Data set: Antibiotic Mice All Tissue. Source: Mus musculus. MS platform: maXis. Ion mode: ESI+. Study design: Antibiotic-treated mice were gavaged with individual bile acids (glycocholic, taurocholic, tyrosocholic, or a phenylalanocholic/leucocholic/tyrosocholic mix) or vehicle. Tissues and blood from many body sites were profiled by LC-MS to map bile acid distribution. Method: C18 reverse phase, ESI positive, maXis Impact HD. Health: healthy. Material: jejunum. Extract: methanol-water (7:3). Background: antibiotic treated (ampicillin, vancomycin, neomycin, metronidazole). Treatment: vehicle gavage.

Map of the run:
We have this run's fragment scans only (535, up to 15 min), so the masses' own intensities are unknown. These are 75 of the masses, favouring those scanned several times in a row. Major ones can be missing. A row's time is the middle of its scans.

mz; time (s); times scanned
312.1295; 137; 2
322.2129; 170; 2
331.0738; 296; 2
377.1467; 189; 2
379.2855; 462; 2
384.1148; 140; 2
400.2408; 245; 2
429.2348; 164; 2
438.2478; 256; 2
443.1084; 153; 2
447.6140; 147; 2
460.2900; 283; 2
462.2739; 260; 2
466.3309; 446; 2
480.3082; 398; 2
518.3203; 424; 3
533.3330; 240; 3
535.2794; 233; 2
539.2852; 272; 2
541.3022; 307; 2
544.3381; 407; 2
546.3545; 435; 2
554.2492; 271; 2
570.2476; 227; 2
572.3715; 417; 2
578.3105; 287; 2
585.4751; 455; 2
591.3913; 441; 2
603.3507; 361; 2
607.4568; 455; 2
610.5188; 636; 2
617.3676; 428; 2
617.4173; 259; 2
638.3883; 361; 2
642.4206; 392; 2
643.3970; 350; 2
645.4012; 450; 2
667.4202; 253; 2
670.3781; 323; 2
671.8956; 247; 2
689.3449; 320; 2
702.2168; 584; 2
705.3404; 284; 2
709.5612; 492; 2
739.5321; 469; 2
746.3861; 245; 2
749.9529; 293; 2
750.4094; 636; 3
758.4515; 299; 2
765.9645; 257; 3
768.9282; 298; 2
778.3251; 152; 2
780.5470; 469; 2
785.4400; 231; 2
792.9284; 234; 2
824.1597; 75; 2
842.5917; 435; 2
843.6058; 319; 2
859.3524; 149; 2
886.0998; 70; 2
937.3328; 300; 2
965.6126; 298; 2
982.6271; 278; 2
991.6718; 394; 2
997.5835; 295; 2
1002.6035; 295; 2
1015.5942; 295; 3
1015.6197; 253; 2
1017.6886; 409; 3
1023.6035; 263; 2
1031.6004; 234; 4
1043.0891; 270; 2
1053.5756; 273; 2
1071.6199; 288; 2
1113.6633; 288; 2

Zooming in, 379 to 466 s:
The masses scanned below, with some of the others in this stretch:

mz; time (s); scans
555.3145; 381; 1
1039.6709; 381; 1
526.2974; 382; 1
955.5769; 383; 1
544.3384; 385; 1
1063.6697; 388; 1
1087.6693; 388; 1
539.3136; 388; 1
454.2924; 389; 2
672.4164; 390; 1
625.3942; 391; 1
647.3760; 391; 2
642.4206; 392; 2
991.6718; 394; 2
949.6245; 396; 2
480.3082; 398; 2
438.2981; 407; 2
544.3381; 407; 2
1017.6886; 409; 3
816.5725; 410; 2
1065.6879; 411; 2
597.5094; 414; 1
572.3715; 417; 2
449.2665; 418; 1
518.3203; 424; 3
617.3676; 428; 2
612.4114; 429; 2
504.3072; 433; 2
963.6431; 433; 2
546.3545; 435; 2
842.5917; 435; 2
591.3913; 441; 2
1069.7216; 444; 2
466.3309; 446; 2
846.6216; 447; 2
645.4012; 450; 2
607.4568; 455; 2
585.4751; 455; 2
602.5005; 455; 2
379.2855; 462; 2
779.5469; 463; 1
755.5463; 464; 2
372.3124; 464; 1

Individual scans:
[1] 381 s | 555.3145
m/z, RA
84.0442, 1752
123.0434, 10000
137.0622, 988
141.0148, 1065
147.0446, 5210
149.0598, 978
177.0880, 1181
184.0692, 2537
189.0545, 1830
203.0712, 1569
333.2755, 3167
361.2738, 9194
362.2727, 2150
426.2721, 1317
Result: Likely formula C29H46O10 ([M+H]+, ion C29H47O10+). A better scan would help confirm this. Confidence 0.88.
Peaks:
123.0434 = C7H7O2+
147.0446 = C9H7O2+
149.0598 = C9H9O2+
189.0545 = C11H9O3+
203.0712 = C12H11O3+
361.2738 = C23H37O3+

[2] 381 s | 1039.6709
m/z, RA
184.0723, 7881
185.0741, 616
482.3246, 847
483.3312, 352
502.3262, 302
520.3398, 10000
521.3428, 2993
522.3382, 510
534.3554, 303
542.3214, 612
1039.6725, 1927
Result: Best ion formula, uncertain: C52H101N2O14P2+. Some main peaks are unassigned, so the spectrum may be mixed.

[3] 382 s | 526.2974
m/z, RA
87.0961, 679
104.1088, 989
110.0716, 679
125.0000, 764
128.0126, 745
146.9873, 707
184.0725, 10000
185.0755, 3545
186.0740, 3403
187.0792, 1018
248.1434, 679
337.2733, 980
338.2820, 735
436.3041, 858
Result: Tentatively the lipid LPE 22:6 (C27H44NO7P, [M+H]+). A better scan would help confirm this. Confidence 0.69.
Peaks:
104.1088 = C5H14NO+
125.0000 = C2H6O4P+
184.0725 = C5H15NO4P+
337.2733 = C21H37O3+

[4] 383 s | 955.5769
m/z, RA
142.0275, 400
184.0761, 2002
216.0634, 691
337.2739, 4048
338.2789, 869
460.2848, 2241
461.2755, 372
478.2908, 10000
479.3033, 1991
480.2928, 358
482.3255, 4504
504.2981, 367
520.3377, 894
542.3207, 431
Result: Best ion formula, uncertain: C46H89N2O14P2+. Confidence 0.77. Class: Glycerophospholipids.
Peaks:
184.0761 = C12H10NO+
216.0634 = C5H15NO6P+

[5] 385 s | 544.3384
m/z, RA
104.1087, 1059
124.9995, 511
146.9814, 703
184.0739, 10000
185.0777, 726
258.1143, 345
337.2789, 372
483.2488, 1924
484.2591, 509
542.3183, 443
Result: Probably LPC 20:4, C28H50NO7P, as [M+H]+. Confidence 0.72.
Peaks:
104.1087 = C5H14NO+
124.9995 = C2H6O4P+
184.0739 = C5H15NO4P+

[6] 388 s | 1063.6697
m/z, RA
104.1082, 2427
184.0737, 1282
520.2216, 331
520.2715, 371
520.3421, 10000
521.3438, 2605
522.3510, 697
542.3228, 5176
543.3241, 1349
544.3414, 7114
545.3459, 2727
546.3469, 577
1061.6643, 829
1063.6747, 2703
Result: Best ion formula, uncertain: C52H100N2NaO14P2+. What was isolated is the M+2 isotope of that ion.

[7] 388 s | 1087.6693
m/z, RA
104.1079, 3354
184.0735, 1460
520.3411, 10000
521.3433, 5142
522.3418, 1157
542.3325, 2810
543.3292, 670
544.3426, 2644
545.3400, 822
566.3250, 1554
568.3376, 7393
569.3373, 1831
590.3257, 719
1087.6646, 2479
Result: Elutes with scan 5, and together they fit one molecule, C28H50NO7P, as [M+H]+ there and [2M+H]+ here. That would make the ion C56H101N2O14P2+.

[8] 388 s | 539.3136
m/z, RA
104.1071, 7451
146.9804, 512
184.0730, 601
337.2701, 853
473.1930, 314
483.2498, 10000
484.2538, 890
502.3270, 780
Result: Precursor loses C4H8 to 483.2498. Small ions: 104.1071 C5H14NO+. Formula: undetermined. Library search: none.

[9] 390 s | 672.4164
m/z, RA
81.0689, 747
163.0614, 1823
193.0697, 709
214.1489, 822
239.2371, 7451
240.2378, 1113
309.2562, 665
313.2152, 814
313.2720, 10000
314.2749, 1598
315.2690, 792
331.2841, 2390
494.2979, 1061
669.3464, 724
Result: Best ion formula, uncertain: C31H62NO14+.
Peaks:
81.0689 = C6H9+
163.0614 = C6H11O5+
193.0697 = C7H13O6+
239.2371 = C16H31O+
309.2562 = C23H33+
313.2152 = C21H29O2+
313.2720 = C19H37O3+
315.2690 = C22H35O+
331.2841 = C19H39O4+
494.2979 = C23H44NO10+

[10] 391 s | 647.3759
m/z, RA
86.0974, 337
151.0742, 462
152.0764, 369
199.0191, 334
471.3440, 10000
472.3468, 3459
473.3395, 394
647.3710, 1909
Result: Likely formula C34H56O10 ([M+Na]+, ion C34H56NaO10+). Confidence 0.83.
Peaks:
471.3440 = C28H48NaO4+
647.3710 = precursor

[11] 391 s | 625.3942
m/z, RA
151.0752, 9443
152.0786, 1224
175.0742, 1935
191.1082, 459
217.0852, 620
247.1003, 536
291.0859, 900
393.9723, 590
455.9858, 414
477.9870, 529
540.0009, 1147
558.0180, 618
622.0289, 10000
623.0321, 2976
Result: Elutes with scan 10, and the two masses fit one molecule, C34H56O10, as [M+Na]+ there and [M+H]+ here. The ion is then C34H57O10+.

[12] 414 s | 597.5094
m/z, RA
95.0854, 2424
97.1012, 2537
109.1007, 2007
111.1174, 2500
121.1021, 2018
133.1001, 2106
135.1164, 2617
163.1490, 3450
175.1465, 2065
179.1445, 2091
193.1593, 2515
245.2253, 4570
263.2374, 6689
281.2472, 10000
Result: Ion formula C36H69O6+; adduct and structure open. Confidence 0.99. Class: Fatty Acyls.
Peaks:
95.0854 = C7H11+
97.1012 = C7H13+
109.1007 = C8H13+
111.1174 = C8H15+
121.1021 = C9H13+
133.1001 = C10H13+
135.1164 = C10H15+
163.1490 = C12H19+
175.1465 = C13H19+
179.1445 = C12H19O+
193.1593 = C13H21O+
245.2253 = C18H29+
263.2374 = C18H31O+
281.2472 = C18H33O2+

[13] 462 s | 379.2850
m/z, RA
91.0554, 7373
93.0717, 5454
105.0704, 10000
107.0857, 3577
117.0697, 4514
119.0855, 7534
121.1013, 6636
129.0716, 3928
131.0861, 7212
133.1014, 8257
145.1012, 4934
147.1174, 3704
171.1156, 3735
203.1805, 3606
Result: Likely formula C23H38O4 ([M+H]+, ion C23H39O4+). Confidence 0.95. Class: Glycerolipids.
Peaks:
91.0554 = C7H7+
93.0717 = C7H9+
105.0704 = C8H9+
107.0857 = C8H11+
117.0697 = C9H9+
119.0855 = C9H11+
121.1013 = C9H13+
129.0716 = C10H9+
131.0861 = C10H11+
133.1014 = C10H13+
145.1012 = C11H13+
147.1174 = C11H15+
171.1156 = C13H15+
203.1805 = C15H23+

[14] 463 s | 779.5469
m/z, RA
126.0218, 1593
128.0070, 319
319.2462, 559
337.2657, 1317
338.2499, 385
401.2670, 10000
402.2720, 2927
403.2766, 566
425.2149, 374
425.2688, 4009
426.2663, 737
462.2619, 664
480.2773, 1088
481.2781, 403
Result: Elutes with scan 13, and the two masses fit one molecule, C23H38O4, as [M+H]+ there and [2M+Na]+ here. So this ion is probably C46H76NaO8+.

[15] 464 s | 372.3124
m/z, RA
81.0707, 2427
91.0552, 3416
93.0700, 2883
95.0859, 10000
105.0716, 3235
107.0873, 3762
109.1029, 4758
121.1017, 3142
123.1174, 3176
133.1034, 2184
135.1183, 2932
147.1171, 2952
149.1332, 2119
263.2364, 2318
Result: Tentative: MG 18:2 (C21H38O4, [M+NH4]+).
Peaks:
81.0707 = C6H9+
91.0552 = C7H7+
93.0700 = C7H9+
95.0859 = C7H11+
105.0716 = C8H9+
107.0873 = C8H11+
109.1029 = C8H13+
121.1017 = C9H13+
123.1174 = C9H15+
135.1183 = C10H15+
147.1171 = C11H15+
263.2364 = C18H31O+

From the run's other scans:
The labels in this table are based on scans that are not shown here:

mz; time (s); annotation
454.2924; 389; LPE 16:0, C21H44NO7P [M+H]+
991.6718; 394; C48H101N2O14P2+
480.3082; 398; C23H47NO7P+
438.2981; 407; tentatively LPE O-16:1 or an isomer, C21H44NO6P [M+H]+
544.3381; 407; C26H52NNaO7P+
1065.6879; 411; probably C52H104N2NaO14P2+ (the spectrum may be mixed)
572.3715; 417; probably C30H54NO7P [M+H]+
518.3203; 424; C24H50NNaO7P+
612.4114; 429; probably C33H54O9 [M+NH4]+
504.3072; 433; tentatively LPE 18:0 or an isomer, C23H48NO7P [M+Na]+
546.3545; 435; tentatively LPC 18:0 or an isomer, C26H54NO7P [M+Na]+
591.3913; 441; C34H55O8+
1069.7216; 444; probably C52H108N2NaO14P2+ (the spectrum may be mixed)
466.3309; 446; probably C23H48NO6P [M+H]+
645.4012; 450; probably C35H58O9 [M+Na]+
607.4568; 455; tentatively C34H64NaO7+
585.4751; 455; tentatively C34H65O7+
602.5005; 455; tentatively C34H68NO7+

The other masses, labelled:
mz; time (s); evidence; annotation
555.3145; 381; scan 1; probably C29H46O10 [M+H]+
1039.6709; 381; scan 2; tentatively C52H101N2O14P2+ (the spectrum may be mixed)
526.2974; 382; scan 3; tentatively LPE 22:6, C27H44NO7P [M+H]+
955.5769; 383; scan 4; tentatively C46H89N2O14P2+
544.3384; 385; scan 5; likely LPC 20:4, C28H50NO7P [M+H]+
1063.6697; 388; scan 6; perhaps an isotope peak of C52H100N2NaO14P2+
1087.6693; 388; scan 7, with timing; probably [2M+H]+ of the molecule that gives 544.3384 (likely LPC 20:4)
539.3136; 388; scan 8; not assigned
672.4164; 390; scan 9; tentatively C31H62NO14+
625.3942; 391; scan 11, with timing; probably [M+H]+ of the molecule that gives 647.3760 (C34H56O10)
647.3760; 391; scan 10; probably C34H56O10 [M+Na]+
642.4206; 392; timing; probably [M+NH4]+ of the molecule that gives 647.3760 (C34H56O10)
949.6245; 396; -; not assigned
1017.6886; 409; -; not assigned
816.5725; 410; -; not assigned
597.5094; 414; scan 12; C36H69O6+
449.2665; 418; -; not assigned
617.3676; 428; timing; probably [M+Na]+ of the molecule that gives 612.4114 (C33H54O9)
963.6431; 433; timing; probably [2M+H]+ of the molecule that gives 504.3072 (tentatively LPE 18:0 or an isomer)
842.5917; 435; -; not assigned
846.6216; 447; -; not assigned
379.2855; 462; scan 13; probably C23H38O4 [M+H]+
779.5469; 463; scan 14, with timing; probably [2M+Na]+ of the molecule that gives 379.2855 (C23H38O4)
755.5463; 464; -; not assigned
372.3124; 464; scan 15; tentatively MG 18:2 or an isomer, C21H38O4 [M+NH4]+

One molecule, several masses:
- At 385 s, 2 masses probably come from one molecule, likely LPC 20:4 (C28H50NO7P): 544.3384 [M+H]+ and 1087.6693 [2M+H]+.
- At 391 s, 3 masses probably come from one molecule, C34H56O10: 647.3760 [M+Na]+, 625.3942 [M+H]+ and 642.4206 [M+NH4]+.
- At 429 s, 2 masses probably come from one molecule, C33H54O9: 612.4114 [M+NH4]+ and 617.3676 [M+Na]+.
- At 433 s, 2 masses probably come from one molecule, tentatively LPE 18:0 or an isomer (C23H48NO7P): 504.3072 [M+Na]+ and 963.6431 [2M+H]+.
- At 462 s, 2 masses probably come from one molecule, C23H38O4: 379.2855 [M+H]+ and 779.5469 [2M+Na]+.